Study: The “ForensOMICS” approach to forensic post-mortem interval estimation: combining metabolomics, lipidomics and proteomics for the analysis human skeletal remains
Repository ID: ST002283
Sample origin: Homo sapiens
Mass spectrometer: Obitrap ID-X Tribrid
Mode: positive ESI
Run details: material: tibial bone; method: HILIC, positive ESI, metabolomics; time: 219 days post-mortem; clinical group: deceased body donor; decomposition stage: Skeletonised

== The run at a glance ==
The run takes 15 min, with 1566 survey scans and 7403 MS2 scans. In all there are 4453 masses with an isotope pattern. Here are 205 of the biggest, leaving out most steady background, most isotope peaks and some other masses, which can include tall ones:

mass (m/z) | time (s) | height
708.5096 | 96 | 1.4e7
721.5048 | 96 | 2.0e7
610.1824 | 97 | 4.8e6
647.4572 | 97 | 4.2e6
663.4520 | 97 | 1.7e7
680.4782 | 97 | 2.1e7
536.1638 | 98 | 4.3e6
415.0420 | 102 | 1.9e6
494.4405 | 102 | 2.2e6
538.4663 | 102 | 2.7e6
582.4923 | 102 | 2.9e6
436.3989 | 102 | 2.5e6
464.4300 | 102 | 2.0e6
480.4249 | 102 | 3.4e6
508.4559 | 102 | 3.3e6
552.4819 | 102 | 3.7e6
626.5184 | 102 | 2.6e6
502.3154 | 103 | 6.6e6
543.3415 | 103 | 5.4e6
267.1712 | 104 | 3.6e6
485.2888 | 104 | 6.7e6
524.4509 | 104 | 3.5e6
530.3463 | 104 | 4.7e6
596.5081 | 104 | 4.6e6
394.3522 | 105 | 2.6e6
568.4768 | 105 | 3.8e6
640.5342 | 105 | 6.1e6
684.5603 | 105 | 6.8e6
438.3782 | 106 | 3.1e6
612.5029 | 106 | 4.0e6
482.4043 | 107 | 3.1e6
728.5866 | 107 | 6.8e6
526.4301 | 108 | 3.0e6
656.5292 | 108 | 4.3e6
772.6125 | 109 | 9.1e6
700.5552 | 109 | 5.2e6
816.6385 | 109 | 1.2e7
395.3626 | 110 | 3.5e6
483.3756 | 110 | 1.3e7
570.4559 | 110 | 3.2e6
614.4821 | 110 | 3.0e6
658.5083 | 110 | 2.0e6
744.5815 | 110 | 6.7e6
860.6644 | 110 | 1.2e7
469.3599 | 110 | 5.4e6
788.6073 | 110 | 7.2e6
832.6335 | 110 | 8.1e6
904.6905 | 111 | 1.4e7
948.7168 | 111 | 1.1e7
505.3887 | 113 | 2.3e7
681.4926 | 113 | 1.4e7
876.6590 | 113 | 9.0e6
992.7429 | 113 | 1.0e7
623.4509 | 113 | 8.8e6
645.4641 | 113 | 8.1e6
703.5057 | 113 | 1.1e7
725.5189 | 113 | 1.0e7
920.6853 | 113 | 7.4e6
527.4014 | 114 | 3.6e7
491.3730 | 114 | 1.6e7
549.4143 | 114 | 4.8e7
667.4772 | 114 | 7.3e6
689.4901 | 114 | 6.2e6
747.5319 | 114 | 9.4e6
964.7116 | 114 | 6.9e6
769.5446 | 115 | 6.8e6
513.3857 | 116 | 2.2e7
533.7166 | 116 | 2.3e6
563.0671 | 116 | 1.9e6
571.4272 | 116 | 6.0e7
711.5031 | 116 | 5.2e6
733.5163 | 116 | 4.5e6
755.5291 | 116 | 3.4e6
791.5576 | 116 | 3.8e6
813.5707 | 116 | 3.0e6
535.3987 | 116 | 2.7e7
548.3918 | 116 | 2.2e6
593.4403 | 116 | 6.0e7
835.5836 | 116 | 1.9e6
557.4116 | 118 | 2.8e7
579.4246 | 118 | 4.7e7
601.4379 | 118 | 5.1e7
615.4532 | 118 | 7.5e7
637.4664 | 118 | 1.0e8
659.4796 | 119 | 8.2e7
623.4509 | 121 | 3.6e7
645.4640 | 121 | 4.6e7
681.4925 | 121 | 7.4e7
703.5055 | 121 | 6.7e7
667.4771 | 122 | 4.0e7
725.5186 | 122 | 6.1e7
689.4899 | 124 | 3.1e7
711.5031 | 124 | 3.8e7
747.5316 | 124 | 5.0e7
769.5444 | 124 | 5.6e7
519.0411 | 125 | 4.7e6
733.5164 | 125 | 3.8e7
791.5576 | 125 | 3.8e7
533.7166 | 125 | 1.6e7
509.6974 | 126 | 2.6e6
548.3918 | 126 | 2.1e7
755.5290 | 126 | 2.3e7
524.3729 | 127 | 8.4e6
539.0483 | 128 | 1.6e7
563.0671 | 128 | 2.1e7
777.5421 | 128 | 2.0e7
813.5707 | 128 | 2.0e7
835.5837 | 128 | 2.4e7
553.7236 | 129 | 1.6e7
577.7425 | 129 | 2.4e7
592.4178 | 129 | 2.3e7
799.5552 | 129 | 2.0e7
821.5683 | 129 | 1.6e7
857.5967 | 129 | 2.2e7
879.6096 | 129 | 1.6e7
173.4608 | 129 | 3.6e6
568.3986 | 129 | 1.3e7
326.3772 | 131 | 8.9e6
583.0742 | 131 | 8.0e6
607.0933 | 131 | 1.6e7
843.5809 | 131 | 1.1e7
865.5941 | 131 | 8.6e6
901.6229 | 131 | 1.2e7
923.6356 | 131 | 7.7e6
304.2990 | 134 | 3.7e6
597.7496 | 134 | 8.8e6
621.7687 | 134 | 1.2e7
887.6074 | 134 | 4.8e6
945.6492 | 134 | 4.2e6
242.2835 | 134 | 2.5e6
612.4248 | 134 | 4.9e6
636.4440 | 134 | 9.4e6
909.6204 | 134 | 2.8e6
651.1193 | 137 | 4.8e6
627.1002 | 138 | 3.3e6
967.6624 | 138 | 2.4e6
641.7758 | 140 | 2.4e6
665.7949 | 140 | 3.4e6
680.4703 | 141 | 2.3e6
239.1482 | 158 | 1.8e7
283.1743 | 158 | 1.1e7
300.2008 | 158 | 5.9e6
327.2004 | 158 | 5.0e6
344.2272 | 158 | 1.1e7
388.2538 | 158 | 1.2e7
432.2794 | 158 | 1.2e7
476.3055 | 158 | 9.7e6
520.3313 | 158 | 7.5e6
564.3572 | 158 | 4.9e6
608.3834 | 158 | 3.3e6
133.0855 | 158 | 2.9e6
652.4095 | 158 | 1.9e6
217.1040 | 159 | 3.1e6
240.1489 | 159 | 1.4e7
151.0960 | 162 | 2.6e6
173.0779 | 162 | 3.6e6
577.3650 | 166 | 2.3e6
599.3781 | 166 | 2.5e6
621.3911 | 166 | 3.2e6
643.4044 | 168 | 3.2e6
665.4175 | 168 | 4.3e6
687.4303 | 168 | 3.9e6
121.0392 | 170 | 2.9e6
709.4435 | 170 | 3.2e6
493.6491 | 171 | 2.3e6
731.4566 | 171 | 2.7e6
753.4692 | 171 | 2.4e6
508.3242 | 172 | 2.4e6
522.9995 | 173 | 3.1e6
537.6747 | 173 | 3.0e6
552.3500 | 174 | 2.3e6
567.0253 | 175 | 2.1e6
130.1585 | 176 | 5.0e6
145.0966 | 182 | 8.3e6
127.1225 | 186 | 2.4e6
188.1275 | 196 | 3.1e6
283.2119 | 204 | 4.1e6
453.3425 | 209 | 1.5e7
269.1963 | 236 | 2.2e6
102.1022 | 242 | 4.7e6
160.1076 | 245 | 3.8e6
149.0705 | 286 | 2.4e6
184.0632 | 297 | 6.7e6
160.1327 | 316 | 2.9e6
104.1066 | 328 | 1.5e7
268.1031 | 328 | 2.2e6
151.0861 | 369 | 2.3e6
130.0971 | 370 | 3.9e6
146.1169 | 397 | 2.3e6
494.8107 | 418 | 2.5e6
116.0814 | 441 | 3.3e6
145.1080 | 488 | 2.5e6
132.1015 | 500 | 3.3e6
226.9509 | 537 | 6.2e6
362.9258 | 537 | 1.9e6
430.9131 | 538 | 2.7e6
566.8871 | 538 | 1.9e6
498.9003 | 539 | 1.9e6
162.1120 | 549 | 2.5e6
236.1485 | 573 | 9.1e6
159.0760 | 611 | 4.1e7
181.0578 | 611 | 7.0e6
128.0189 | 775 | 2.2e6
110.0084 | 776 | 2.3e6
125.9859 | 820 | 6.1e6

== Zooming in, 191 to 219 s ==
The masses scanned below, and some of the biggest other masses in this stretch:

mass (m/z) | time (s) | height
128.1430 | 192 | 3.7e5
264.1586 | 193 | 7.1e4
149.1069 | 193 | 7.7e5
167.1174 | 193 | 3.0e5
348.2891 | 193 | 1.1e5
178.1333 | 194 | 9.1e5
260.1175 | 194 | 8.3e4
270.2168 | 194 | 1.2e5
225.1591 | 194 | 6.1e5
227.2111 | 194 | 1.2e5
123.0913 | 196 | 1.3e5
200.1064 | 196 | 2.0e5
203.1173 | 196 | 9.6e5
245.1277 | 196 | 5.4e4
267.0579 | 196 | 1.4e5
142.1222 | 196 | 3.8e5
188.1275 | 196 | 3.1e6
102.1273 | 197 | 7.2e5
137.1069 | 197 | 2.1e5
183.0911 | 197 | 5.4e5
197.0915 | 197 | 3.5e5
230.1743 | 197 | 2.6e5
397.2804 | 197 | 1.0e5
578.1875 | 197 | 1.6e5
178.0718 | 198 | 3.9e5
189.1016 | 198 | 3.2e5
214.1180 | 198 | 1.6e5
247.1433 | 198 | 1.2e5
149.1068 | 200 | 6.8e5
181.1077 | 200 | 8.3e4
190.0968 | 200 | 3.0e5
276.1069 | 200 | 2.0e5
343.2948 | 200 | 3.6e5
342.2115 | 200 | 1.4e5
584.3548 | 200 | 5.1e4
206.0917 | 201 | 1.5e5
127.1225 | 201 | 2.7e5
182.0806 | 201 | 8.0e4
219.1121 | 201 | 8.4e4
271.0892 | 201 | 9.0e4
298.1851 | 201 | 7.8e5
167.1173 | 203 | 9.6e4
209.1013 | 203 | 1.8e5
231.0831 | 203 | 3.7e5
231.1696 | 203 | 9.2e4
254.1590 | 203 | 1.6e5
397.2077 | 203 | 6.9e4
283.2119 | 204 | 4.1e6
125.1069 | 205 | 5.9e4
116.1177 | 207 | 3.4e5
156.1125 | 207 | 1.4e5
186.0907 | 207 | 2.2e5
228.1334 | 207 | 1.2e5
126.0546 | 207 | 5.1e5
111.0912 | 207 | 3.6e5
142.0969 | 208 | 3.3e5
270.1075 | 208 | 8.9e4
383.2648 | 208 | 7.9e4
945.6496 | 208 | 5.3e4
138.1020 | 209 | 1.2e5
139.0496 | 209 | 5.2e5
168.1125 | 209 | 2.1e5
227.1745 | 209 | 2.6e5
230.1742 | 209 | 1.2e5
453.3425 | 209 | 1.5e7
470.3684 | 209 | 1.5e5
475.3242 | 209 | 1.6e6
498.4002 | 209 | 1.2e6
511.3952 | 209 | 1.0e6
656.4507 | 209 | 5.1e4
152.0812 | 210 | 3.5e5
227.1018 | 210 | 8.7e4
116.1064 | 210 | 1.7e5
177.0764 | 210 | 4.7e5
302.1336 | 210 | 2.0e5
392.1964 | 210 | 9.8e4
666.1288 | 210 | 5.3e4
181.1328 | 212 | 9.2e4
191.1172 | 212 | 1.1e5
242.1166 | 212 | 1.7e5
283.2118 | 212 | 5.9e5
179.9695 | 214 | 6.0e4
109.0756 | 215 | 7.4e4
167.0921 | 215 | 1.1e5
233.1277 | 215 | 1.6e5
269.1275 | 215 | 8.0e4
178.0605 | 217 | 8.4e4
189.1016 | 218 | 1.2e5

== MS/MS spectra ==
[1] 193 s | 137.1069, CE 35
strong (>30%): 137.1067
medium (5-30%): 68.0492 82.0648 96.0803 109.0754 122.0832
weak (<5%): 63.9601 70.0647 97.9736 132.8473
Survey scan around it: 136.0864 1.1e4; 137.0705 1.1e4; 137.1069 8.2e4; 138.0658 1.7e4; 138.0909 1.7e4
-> Composition C8H13N2+; not identified further. (p = 1.00).
Peak formulas, by exact mass:
  68.0492 C4H6N+
  70.0647 C4H8N+
  82.0648 C5H8N+
  96.0803 C6H10N+
  109.0754 C6H9N2+
  122.0832 C7H10N2+•
  137.1067 C8H13N2+ (precursor)

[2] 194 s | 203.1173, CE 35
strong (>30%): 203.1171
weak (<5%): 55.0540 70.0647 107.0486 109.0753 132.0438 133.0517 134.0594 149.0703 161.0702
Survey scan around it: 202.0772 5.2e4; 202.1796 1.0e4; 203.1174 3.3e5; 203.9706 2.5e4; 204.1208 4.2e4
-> Composition C12H15N2O+; not identified further. (p = 0.99).
Peak formulas, by exact mass:
  55.0540 C4H7+
  70.0647 C4H8N+
  107.0486 C7H7O+
  109.0753 C6H9N2+
  132.0438 C8H6NO+
  133.0517 C8H7NO+•
  134.0594 C8H8NO+
  149.0703 C8H9N2O+
  161.0702 C9H9N2O+
  203.1171 C12H15N2O+ (precursor)

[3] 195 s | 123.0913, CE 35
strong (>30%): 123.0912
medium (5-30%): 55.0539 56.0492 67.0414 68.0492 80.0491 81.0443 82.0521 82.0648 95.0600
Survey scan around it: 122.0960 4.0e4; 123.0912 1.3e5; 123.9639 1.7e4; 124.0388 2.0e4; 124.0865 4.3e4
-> Composition C7H11N2+; not identified further. (p = 1.00).
Peak formulas, by exact mass:
  55.0539 C4H7+
  56.0492 C3H6N+
  68.0492 C4H6N+
  80.0491 C5H6N+
  81.0443 C4H5N2+
  82.0648 C5H8N+
  95.0600 C5H7N2+
  123.0912 C7H11N2+ (precursor)

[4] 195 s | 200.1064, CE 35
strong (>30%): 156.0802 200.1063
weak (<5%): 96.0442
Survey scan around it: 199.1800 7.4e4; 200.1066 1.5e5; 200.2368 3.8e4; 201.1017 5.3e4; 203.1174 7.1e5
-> Composition C13H14NO+; not identified further. (p = 0.95).
Peak formulas, by exact mass:
  96.0442 C5H6NO+
  156.0802 C11H10N+
  200.1063 C13H14NO+ (precursor)

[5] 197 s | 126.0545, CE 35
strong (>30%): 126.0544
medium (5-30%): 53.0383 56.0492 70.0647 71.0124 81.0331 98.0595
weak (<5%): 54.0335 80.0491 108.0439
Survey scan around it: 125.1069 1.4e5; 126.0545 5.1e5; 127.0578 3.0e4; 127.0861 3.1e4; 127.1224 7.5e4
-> Composition C6H8NO2+; not identified further. (p = 1.00).
Peak formulas, by exact mass:
  53.0383 C4H5+
  54.0335 C3H4N+
  56.0492 C3H6N+
  70.0647 C4H8N+
  71.0124 C3H3O2+
  80.0491 C5H6N+
  81.0331 C5H5O+
  98.0595 C5H8NO+
  108.0439 C6H6NO+
  126.0544 C6H8NO2+ (precursor)

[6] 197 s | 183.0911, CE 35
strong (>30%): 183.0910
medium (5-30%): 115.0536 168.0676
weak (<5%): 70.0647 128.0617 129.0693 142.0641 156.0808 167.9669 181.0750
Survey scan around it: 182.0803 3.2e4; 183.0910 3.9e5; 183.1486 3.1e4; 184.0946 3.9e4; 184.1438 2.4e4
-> C12H11N2+; most likely C12H10N2 as [M+H]+. No structure assigned. (p = 0.96).
Peak formulas, by exact mass:
  115.0536 C9H7+
  129.0693 C10H9+
  142.0641 C10H8N+
  156.0808 C11H10N+
  168.0676 C11H8N2+•
  183.0910 C12H11N2+ (precursor)
Candidates for C12H10N2 [M+H]+, with the chance of each:
  30% Harman, Cc1nccc2c1[nH]c1ccccc12
  70% something else

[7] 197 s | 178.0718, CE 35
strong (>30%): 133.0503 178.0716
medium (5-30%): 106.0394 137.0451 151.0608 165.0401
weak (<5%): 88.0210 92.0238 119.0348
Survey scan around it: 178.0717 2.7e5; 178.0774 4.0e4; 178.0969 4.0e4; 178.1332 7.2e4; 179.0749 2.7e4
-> C7H8N5O+; most likely C7H7N5O as [M+H]+. No structure assigned. (p = 0.89).
Peak formulas, by exact mass:
  92.0238 C4H2N3+
  106.0394 C5H4N3+
  119.0348 C5H3N4+
  133.0503 C6H5N4+
  137.0451 C5H5N4O+
  151.0608 C6H7N4O+
  178.0716 C7H8N5O+ (precursor)
Candidates for C7H7N5O [M+H]+, with the chance of each:
  10% 2-Amino-4-hydroxypteridine, Cc1cnc2[nH]c(=N)nc(O)c2n1
  5% 2-(methylamino)-1H-pteridin-4-one, CNc1nc(=O)c2nccnc2[nH]1
  85% something else

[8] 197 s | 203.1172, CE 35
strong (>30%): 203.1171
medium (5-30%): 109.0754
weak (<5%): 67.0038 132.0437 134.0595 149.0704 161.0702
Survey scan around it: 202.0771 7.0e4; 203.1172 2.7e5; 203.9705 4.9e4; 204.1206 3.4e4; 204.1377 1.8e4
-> Composition C12H15N2O+; not identified further. (p = 0.99).
Peak formulas, by exact mass:
  109.0754 C6H9N2+
  132.0437 C8H6NO+
  134.0595 C8H8NO+
  149.0704 C8H9N2O+
  161.0702 C9H9N2O+
  203.1171 C12H15N2O+ (precursor)

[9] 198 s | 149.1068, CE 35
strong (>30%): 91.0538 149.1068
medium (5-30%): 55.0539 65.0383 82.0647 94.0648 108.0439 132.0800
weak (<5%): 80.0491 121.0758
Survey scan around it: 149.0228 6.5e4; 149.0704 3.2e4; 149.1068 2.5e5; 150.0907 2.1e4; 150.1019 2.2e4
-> Composition C9H13N2+; not identified further. (p = 1.00).
Peak formulas, by exact mass:
  55.0539 C4H7+
  65.0383 C5H5+
  80.0491 C5H6N+
  82.0647 C5H8N+
  91.0538 C7H7+
  94.0648 C6H8N+
  121.0758 C7H9N2+
  132.0800 C9H10N+
  149.1068 C9H13N2+ (precursor)
Candidates for C9H12N2 [M+H]+, with the chance of each:
  5% benzyl(ethyl)diazene, CCN=NCc1ccccc1
  5% 7-Methyl-1,2,3,4-tetrahydro-1,8-naphthyridine, Cc1ccc2c(n1)NCCC2
  90% something else

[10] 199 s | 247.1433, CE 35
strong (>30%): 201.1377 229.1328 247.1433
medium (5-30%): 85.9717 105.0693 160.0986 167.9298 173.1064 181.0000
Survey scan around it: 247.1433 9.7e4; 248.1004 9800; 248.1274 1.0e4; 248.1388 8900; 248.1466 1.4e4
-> Composition C14H19N2O2+; not identified further. (p = 0.99).
Peak formulas, by exact mass:
  105.0693 C8H9+
  160.0986 C10H12N2+•
  173.1064 C11H13N2+
  201.1377 C13H17N2+
  229.1328 C14H17N2O+
  247.1433 C14H19N2O2+ (precursor)

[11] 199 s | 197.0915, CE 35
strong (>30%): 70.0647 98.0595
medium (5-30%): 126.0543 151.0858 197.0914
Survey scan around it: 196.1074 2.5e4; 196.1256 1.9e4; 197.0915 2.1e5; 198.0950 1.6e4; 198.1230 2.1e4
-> Composition C9H13N2O3+; not identified further. (p = 0.99).
Peak formulas, by exact mass:
  70.0647 C4H8N+
  98.0595 C5H8NO+
  126.0543 C6H8NO2+
  151.0858 C8H11N2O+
  197.0914 C9H13N2O3+ (precursor)
Candidates for C9H14N2O4 [M+H-H2O]+, with the chance of each:
  23% 2-[[2-(2-oxopyrrolidin-1-yl)acetyl]amino]propanoic acid, CC(NC(=O)CN1CCCC1=O)C(=O)O
  77% something else

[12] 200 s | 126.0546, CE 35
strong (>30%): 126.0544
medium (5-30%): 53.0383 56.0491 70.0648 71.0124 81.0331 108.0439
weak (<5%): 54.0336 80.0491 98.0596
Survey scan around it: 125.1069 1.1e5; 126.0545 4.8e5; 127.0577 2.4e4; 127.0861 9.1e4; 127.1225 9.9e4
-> Composition C6H8NO2+; not identified further. (p = 1.00).
Peak formulas, by exact mass:
  53.0383 C4H5+
  54.0336 C3H4N+
  56.0491 C3H6N+
  70.0648 C4H8N+
  71.0124 C3H3O2+
  80.0491 C5H6N+
  81.0331 C5H5O+
  98.0596 C5H8NO+
  108.0439 C6H6NO+
  126.0544 C6H8NO2+ (precursor)

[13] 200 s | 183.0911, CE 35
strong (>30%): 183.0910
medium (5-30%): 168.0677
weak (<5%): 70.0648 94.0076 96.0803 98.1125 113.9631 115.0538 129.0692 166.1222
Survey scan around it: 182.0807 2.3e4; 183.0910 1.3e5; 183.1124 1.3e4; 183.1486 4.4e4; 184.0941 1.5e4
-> C12H11N2+; most likely C12H10N2 as [M+H]+. No structure assigned.

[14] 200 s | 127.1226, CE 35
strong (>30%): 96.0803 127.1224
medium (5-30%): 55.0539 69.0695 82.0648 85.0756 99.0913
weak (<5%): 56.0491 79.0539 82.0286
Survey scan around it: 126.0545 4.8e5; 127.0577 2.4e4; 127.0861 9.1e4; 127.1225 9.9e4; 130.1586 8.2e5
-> C7H15N2+; most likely C7H14N2 as [M+H]+. No structure assigned. (p = 0.85) Likely class: Organonitrogen compounds. The spectrum may be mixed.
Peak formulas, by exact mass:
  55.0539 C4H7+
  56.0491 C3H6N+
  69.0695 C5H9+
  82.0648 C5H8N+
  85.0756 C4H9N2+
  96.0803 C6H10N+
  99.0913 C5H11N2+
  127.1224 C7H15N2+ (precursor)

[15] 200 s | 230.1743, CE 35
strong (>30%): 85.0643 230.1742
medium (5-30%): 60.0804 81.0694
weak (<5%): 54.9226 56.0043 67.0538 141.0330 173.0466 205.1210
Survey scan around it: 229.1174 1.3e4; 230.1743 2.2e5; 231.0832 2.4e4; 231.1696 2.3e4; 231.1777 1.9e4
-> Composition C12H24NO3+; not identified further. (p = 1.00).
Peak formulas, by exact mass:
  60.0804 C3H10N+
  67.0538 C5H7+
  81.0694 C6H9+
  85.0643 C5H9O+
  230.1742 C12H24NO3+ (precursor)

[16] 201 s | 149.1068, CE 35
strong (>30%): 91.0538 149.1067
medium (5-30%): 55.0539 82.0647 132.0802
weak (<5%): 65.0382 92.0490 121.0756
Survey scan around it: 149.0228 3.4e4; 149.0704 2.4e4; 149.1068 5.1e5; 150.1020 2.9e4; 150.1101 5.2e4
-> Composition C9H13N2+; not identified further. (p = 1.00).
Peak formulas, by exact mass:
  55.0539 C4H7+
  65.0382 C5H5+
  82.0647 C5H8N+
  91.0538 C7H7+
  92.0490 C6H6N+
  121.0756 C7H9N2+
  132.0802 C9H10N+
  149.1067 C9H13N2+ (precursor)
Candidates for C9H12N2 [M+H]+, with the chance of each:
  5% benzyl(ethyl)diazene, CCN=NCc1ccccc1
  5% 7-Methyl-1,2,3,4-tetrahydro-1,8-naphthyridine, Cc1ccc2c(n1)NCCC2
  90% something else

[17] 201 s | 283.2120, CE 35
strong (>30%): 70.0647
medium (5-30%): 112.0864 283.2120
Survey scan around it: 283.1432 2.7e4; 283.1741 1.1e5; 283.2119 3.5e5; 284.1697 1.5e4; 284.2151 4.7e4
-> Tentative formulas, best first: C14H27N4O2+, score 0.81. Under C14H27N4O2+: assigned product ions: 112.0864 C5H10N3+, 70.0647 C4H8N+. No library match.

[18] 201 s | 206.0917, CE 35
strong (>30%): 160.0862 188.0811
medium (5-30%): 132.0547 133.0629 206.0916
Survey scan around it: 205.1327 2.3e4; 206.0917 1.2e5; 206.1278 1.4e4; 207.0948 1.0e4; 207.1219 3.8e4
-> C10H12N3O2+; most likely C10H11N3O2 as [M+H]+. No structure assigned. (p = 0.98).
Peak formulas, by exact mass:
  132.0547 C7H6N3+
  133.0629 C7H7N3+•
  160.0862 C9H10N3+
  188.0811 C10H10N3O+
  206.0916 C10H12N3O2+ (precursor)
Candidates for C10H11N3O2 [M+H]+, with the chance of each:
  46% 4-(1H-imidazo[4,5-b]pyridin-2-yl)butanoic acid, O=C(O)CCCc1nc2ncccc2[nH]1
  54% something else

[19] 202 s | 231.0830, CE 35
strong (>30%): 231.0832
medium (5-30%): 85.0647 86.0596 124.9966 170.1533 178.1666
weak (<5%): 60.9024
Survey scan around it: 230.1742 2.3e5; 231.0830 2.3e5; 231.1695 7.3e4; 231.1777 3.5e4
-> Composition C8H16NaO6+; not identified further. Another ion of the same compound would help confirm this.

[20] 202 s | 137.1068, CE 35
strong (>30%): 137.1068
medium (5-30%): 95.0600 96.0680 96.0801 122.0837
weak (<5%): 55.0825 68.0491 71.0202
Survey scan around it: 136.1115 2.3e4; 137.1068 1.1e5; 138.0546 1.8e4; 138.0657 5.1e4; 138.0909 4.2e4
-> Composition C8H13N2+; not identified further. (p = 1.00).
Peak formulas, by exact mass:
  68.0491 C4H6N+
  95.0600 C5H7N2+
  96.0801 C6H10N+
  122.0837 C7H10N2+•
  137.1068 C8H13N2+ (precursor)

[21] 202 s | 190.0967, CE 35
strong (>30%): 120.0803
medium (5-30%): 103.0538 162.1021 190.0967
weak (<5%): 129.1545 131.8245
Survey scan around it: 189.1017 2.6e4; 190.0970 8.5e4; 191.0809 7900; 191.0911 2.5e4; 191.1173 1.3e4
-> C10H12N3O+; most likely C10H11N3O as [M+H]+. No structure assigned. (p = 0.98).
Peak formulas, by exact mass:
  103.0538 C8H7+
  120.0803 C8H10N+
  162.1021 C9H12N3+
  190.0967 C10H12N3O+ (precursor)
Candidates for C10H11N3O [M+H]+, with the chance of each:
  13% 2-amino-4-benzyl-1,4-dihydroimidazol-5-one, NC1=NC(Cc2ccccc2)C(=O)N1
  87% something else

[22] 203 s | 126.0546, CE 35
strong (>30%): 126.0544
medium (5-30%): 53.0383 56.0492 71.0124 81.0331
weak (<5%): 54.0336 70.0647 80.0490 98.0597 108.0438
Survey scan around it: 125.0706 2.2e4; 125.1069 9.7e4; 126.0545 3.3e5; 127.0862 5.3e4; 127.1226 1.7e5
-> Composition C6H8NO2+; not identified further. (p = 1.00).
Peak formulas, by exact mass:
  53.0383 C4H5+
  54.0336 C3H4N+
  56.0492 C3H6N+
  70.0647 C4H8N+
  71.0124 C3H3O2+
  80.0490 C5H6N+
  81.0331 C5H5O+
  98.0597 C5H8NO+
  108.0438 C6H6NO+
  126.0544 C6H8NO2+ (precursor)

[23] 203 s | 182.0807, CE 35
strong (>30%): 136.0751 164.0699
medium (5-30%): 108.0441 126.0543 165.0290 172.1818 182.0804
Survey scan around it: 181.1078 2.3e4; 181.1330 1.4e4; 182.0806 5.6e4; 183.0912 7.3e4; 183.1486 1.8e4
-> C9H12NO3+; most likely C9H11NO3 as [M+H]+. No structure assigned. (p = 0.97).
Peak formulas, by exact mass:
  108.0441 C6H6NO+
  126.0543 C6H8NO2+
  136.0751 C8H10NO+
  164.0699 C9H10NO2+
  182.0804 C9H12NO3+ (precursor)

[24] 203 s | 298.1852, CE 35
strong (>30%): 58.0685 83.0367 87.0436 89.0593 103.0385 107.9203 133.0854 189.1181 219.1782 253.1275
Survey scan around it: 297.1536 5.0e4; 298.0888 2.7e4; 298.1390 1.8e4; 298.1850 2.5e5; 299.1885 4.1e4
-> Composition C12H28NO7+; not identified further. A better scan would help confirm this. (p = 0.93).
Peak formulas, by exact mass:
  87.0436 C4H7O2+
  89.0593 C4H9O2+
  103.0385 C4H7O3+
  133.0854 C6H13O3+
  253.1275 C10H21O7+

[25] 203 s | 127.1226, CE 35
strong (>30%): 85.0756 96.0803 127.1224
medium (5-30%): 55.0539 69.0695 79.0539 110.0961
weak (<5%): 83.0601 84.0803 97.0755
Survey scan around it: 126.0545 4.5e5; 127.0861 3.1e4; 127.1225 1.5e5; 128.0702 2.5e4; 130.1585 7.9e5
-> C7H15N2+; most likely C7H14N2 as [M+H]+. No structure assigned. (p = 0.86). Likely class: Organonitrogen compounds.
Peak formulas, by exact mass:
  55.0539 C4H7+
  69.0695 C5H9+
  83.0601 C4H7N2+
  84.0803 C5H10N+
  85.0756 C4H9N2+
  96.0803 C6H10N+
  97.0755 C5H9N2+
  110.0961 C7H12N+
  127.1224 C7H15N2+ (precursor)

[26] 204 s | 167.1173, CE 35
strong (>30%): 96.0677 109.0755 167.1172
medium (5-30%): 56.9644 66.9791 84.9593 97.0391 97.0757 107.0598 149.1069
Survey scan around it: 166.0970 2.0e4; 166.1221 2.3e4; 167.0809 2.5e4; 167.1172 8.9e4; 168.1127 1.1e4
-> Composition C9H15N2O+; not identified further. (p = 0.98).
Peak formulas, by exact mass:
  97.0391 C4H5N2O+
  97.0757 C5H9N2+
  107.0598 C6H7N2+
  109.0755 C6H9N2+
  149.1069 C9H13N2+
  167.1172 C9H15N2O+ (precursor)

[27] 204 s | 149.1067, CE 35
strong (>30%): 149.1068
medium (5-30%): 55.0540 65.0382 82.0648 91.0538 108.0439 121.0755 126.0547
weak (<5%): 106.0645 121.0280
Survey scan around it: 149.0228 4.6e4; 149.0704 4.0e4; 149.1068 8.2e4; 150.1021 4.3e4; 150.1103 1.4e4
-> Composition C9H13N2+; not identified further. (p = 1.00).
Peak formulas, by exact mass:
  55.0540 C4H7+
  65.0382 C5H5+
  82.0648 C5H8N+
  91.0538 C7H7+
  106.0645 C7H8N+
  121.0755 C7H9N2+
  149.1068 C9H13N2+ (precursor)
Candidates for C9H12N2 [M+H]+, with the chance of each:
  5% benzyl(ethyl)diazene, CCN=NCc1ccccc1
  5% 7-Methyl-1,2,3,4-tetrahydro-1,8-naphthyridine, Cc1ccc2c(n1)NCCC2
  90% something else

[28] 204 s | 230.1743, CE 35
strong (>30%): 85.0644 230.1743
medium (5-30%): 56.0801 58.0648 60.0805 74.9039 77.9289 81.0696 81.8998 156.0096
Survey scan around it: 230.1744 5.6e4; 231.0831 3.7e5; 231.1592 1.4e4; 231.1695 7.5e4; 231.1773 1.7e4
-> Ion formula probably C12H24NO3+. (p = 0.87).
Peak formulas, by exact mass:
  58.0648 C3H8N+
  60.0805 C3H10N+
  81.0696 C6H9+
  85.0644 C5H9O+
  230.1743 C12H24NO3+ (precursor)

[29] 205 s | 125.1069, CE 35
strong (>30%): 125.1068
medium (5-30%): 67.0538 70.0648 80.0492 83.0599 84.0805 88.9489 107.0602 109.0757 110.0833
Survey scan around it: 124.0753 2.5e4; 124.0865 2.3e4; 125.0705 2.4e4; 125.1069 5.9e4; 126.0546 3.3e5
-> Composition C7H13N2+; not identified further. (p = 1.00).
Peak formulas, by exact mass:
  67.0538 C5H7+
  70.0648 C4H8N+
  80.0492 C5H6N+
  83.0599 C4H7N2+
  84.0805 C5H10N+
  109.0757 C6H9N2+
  125.1068 C7H13N2+ (precursor)

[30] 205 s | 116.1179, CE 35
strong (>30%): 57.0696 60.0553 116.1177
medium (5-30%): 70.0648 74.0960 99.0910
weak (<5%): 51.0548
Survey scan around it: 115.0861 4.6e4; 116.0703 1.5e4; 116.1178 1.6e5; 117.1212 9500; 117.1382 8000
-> C5H14N3+; most likely C5H13N3 as [M+H]+. No structure assigned. (p = 0.99). Likely class: Organonitrogen compounds.
Peak formulas, by exact mass:
  57.0696 C4H9+
  70.0648 C4H8N+
  74.0960 C4H12N+
  99.0910 C5H11N2+
  116.1177 C5H14N3+ (precursor)
Candidates for C5H13N3 [M+H]+, with the chance of each:
  22% 2-butylguanidine, CCCCN=C(N)N
  78% something else

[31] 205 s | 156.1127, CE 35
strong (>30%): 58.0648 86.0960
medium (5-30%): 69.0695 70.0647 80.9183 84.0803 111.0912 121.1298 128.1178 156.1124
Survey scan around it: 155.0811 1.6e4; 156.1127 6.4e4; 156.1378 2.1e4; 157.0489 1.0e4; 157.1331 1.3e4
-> C7H14N3O+; most likely C7H13N3O as [M+H]+. No structure assigned. (p = 0.93).
Peak formulas, by exact mass:
  58.0648 C3H8N+
  69.0695 C5H9+
  70.0647 C4H8N+
  84.0803 C5H10N+
  86.0960 C5H12N+
  111.0912 C6H11N2+
  128.1178 C6H14N3+
  156.1124 C7H14N3O+ (precursor)
Candidates for C7H13N3O [M+H]+, with the chance of each:
  12% 2-amino-4-butan-2-yl-1,4-dihydroimidazol-5-one, CCC(C)C1N=C(N)NC1=O
  88% something else

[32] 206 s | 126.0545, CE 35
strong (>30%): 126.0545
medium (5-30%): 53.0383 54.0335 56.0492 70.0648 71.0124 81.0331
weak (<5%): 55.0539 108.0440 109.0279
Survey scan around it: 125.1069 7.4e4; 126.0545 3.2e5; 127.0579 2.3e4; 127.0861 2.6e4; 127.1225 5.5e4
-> Composition C6H8NO2+; not identified further. (p = 1.00).
Peak formulas, by exact mass:
  53.0383 C4H5+
  54.0335 C3H4N+
  55.0539 C4H7+
  56.0492 C3H6N+
  70.0648 C4H8N+
  71.0124 C3H3O2+
  81.0331 C5H5O+
  108.0440 C6H6NO+
  109.0279 C6H5O2+
  126.0545 C6H8NO2+ (precursor)

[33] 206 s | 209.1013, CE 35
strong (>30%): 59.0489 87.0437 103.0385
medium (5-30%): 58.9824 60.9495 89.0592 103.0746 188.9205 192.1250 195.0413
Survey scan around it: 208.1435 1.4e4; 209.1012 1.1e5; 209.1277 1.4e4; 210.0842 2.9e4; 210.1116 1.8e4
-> Composition C8H17O6+; not identified further. (p = 0.99).
Peak formulas, by exact mass:
  59.0489 C3H7O+
  87.0437 C4H7O2+
  89.0592 C4H9O2+
  103.0385 C4H7O3+
  103.0746 C5H11O2+

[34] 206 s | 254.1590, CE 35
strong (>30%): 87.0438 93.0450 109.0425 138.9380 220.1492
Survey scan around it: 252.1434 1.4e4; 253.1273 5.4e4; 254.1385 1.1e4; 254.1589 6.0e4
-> Ion formula probably C10H24NO6+. A better scan would help confirm this. Some main peaks are unassigned, so the spectrum may be mixed.

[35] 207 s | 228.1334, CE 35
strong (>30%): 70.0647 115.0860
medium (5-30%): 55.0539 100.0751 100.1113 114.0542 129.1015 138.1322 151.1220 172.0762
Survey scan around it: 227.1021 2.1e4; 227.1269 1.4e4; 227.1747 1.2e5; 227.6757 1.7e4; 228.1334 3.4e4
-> C10H18N3O3+; most likely C10H17N3O3 as [M+H]+. No structure assigned. (p = 0.94). Likely class: Carboxylic acids and derivatives.
Peak formulas, by exact mass:
  55.0539 C4H7+
  70.0647 C4H8N+
  100.0751 C5H10NO+
  100.1113 C6H14N+
  114.0542 C5H8NO2+
  115.0860 C5H11N2O+
  129.1015 C6H13N2O+
  151.1220 C9H15N2+
Candidates for C10H17N3O3 [M+H]+, with the chance of each:
  51% 1-[2-(propanoylamino)acetyl]pyrrolidine-2-carboxamide, CCC(=O)NCC(=O)N1CCCC1C(N)=O
  49% something else

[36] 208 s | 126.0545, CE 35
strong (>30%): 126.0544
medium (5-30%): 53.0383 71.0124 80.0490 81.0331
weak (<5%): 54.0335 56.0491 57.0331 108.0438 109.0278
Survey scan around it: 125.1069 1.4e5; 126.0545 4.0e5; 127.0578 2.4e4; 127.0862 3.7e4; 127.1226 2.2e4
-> C6H8NO2+; most likely C6H7NO2 as [M+H]+. No structure assigned. (p = 0.99).
Peak formulas, by exact mass:
  53.0383 C4H5+
  54.0335 C3H4N+
  56.0491 C3H6N+
  57.0331 C3H5O+
  71.0124 C3H3O2+
  80.0490 C5H6N+
  81.0331 C5H5O+
  108.0438 C6H6NO+
  109.0278 C6H5O2+
  126.0544 C6H8NO2+ (precursor)
Candidates for C6H7NO2 [M+H]+, with the chance of each:
  6% 2-methyl-4H-1,4-oxazepin-5-one, CC1=CNC(=O)C=CO1
  4% Cc1occc(=O)c1N (in silico)
  3% Cc1c(N)occc1=O (in silico)
  87% something else

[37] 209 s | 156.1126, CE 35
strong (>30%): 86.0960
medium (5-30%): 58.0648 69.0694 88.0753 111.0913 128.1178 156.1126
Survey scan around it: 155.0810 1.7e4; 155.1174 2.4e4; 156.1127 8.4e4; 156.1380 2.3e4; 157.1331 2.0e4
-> C7H14N3O+; most likely C7H13N3O as [M+H]+. No structure assigned. (p = 0.96).
Peak formulas, by exact mass:
  58.0648 C3H8N+
  69.0694 C5H9+
  86.0960 C5H12N+
  88.0753 C4H10NO+
  111.0913 C6H11N2+
  128.1178 C6H14N3+
  156.1126 C7H14N3O+ (precursor)
Candidates for C7H13N3O [M+H]+, with the chance of each:
  12% 2-amino-4-butan-2-yl-1,4-dihydroimidazol-5-one, CCC(C)C1N=C(N)NC1=O
  88% something else

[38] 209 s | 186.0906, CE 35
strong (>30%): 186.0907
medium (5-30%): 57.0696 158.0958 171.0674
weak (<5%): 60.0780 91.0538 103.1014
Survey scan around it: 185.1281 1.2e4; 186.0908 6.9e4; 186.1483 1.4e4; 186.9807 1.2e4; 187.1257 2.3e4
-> Composition C12H12NO+; not identified further. (p = 0.94).
Peak formulas, by exact mass:
  91.0538 C7H7+
  158.0958 C11H12N+
  171.0674 C11H9NO+•
  186.0907 C12H12NO+ (precursor)
Candidates for C12H11NO [M+H]+, with the chance of each:
  20% 5-benzylidene-4-methylpyrrol-2-one, CC1=CC(=O)NC1=Cc1ccccc1
  8% 8-methyl-1,2-dihydro-[1]benzofuro[3,2-c]pyridine, Cc1ccc2oc3c(c2c1)CNC=C3
  6% Cc1cn2c3c(cccc3c1=O)CC2
  66% something else

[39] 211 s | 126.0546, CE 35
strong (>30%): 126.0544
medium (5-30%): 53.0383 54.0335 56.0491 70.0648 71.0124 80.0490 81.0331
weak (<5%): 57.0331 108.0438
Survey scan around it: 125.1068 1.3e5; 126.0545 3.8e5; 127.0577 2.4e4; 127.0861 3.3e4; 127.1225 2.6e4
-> C6H8NO2+; most likely C6H7NO2 as [M+H]+. No structure assigned. (p = 0.96).
Peak formulas, by exact mass:
  53.0383 C4H5+
  54.0335 C3H4N+
  56.0491 C3H6N+
  57.0331 C3H5O+
  70.0648 C4H8N+
  71.0124 C3H3O2+
  80.0490 C5H6N+
  81.0331 C5H5O+
  108.0438 C6H6NO+
  126.0544 C6H8NO2+ (precursor)
Candidates for C6H7NO2 [M+H]+, with the chance of each:
  6% 2-methyl-4H-1,4-oxazepin-5-one, CC1=CNC(=O)C=CO1
  4% Cc1occc(=O)c1N (in silico)
  3% Cc1c(N)occc1=O (in silico)
  87% something else

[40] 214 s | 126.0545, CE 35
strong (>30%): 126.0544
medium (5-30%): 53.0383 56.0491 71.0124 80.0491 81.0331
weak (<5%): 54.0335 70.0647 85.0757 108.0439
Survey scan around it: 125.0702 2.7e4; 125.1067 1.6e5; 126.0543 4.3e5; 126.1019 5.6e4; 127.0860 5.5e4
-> C6H8NO2+; most likely C6H7NO2 as [M+H]+. No structure assigned. (p = 0.99).
Peak formulas, by exact mass:
  53.0383 C4H5+
  54.0335 C3H4N+
  56.0491 C3H6N+
  70.0647 C4H8N+
  71.0124 C3H3O2+
  80.0491 C5H6N+
  81.0331 C5H5O+
  108.0439 C6H6NO+
  126.0544 C6H8NO2+ (precursor)
Candidates for C6H7NO2 [M+H]+, with the chance of each:
  6% 2-methyl-4H-1,4-oxazepin-5-one, CC1=CNC(=O)C=CO1
  4% Cc1occc(=O)c1N (in silico)
  3% Cc1c(N)occc1=O (in silico)
  87% something else

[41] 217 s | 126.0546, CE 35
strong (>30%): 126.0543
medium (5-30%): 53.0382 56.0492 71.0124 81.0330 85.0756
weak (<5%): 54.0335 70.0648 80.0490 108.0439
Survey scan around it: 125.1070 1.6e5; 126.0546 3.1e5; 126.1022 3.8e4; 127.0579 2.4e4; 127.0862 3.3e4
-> C6H8NO2+; most likely C6H7NO2 as [M+H]+. No structure assigned. (p = 0.98).
Peak formulas, by exact mass:
  53.0382 C4H5+
  54.0335 C3H4N+
  56.0492 C3H6N+
  70.0648 C4H8N+
  71.0124 C3H3O2+
  80.0490 C5H6N+
  81.0330 C5H5O+
  108.0439 C6H6NO+
  126.0543 C6H8NO2+ (precursor)
Candidates for C6H7NO2 [M+H]+, with the chance of each:
  6% 2-methyl-4H-1,4-oxazepin-5-one, CC1=CNC(=O)C=CO1
  4% Cc1occc(=O)c1N (in silico)
  3% Cc1c(N)occc1=O (in silico)
  87% something else

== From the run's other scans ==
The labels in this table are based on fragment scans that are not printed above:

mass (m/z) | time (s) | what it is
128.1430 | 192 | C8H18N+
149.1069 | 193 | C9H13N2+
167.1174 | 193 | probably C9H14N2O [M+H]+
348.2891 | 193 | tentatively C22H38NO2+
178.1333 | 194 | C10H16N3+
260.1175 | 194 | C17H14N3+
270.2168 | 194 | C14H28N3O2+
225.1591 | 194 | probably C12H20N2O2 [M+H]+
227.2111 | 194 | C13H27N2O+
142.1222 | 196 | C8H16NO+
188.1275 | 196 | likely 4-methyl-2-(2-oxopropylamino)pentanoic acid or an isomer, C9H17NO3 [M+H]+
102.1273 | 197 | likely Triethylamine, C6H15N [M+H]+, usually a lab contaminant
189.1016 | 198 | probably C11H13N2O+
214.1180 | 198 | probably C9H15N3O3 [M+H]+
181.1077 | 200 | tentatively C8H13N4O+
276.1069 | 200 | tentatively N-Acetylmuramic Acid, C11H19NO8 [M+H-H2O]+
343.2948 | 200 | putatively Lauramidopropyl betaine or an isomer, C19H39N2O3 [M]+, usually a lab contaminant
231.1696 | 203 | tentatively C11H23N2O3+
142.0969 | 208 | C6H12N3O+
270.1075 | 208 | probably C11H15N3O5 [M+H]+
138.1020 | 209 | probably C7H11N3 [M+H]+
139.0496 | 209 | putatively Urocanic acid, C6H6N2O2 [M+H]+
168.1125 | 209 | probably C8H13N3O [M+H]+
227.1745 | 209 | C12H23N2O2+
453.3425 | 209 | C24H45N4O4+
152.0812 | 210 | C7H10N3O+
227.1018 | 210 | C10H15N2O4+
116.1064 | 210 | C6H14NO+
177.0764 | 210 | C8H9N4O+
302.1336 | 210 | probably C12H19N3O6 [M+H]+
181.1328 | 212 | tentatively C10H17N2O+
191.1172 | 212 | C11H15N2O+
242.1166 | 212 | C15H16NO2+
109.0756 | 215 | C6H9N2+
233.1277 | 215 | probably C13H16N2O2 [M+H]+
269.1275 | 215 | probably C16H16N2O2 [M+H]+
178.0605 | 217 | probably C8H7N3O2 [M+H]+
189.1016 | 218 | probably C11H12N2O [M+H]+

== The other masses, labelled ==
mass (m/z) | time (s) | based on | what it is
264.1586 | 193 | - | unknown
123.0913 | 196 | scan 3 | C7H11N2+
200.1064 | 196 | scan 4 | C13H14NO+
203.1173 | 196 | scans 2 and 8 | C12H15N2O+
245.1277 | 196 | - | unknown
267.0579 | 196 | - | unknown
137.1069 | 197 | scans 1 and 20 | C8H13N2+
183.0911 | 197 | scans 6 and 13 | probably C12H10N2 [M+H]+
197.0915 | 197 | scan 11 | C9H13N2O3+
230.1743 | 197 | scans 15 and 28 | C12H24NO3+
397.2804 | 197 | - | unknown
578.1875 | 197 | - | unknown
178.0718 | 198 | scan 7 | probably C7H7N5O [M+H]+
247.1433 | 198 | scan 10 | C14H19N2O2+
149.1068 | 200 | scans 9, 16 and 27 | C9H13N2+
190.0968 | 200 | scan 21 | probably C10H11N3O [M+H]+
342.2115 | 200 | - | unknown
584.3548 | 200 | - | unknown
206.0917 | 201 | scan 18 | probably C10H11N3O2 [M+H]+
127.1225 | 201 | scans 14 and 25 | probably C7H14N2 [M+H]+ (the spectrum may be mixed)
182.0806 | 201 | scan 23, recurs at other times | probably C9H11NO3 [M+H]+ (perhaps background, or a peak's tail)
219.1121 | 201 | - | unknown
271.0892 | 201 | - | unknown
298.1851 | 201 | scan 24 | probably C12H28NO7+
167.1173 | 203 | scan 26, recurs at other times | C9H15N2O+ (perhaps background, or a peak's tail)
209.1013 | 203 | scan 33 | C8H17O6+
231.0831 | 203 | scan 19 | probably C8H16NaO6+
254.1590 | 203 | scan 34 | tentatively C10H24NO6+ (the spectrum may be mixed)
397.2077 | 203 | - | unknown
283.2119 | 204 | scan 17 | unknown
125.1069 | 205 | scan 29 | C7H13N2+
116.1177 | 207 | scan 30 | probably C5H13N3 [M+H]+
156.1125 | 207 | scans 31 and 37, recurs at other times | probably C7H13N3O [M+H]+ (perhaps background, or a peak's tail)
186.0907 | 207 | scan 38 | C12H12NO+
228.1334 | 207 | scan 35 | probably C10H17N3O3 [M+H]+
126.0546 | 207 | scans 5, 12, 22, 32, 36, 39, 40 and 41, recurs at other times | probably C6H7NO2 [M+H]+ (perhaps background, or a peak's tail)
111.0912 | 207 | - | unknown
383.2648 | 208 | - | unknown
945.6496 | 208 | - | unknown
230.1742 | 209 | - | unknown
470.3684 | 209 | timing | probably [M+NH4]+ of the molecule that gives 453.3425 (C24H44N4O4)
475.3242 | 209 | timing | probably [M+Na]+ of the molecule that gives 453.3425 (C24H44N4O4)
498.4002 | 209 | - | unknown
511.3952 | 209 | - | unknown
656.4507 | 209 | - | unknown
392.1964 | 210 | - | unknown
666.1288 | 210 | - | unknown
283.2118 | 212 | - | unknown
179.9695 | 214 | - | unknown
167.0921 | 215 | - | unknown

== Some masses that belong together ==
- At 209 s, 3 masses probably come from one molecule, C24H44N4O4: 453.3425 [M+H]+, 475.3242 [M+Na]+ and 470.3684 [M+NH4]+.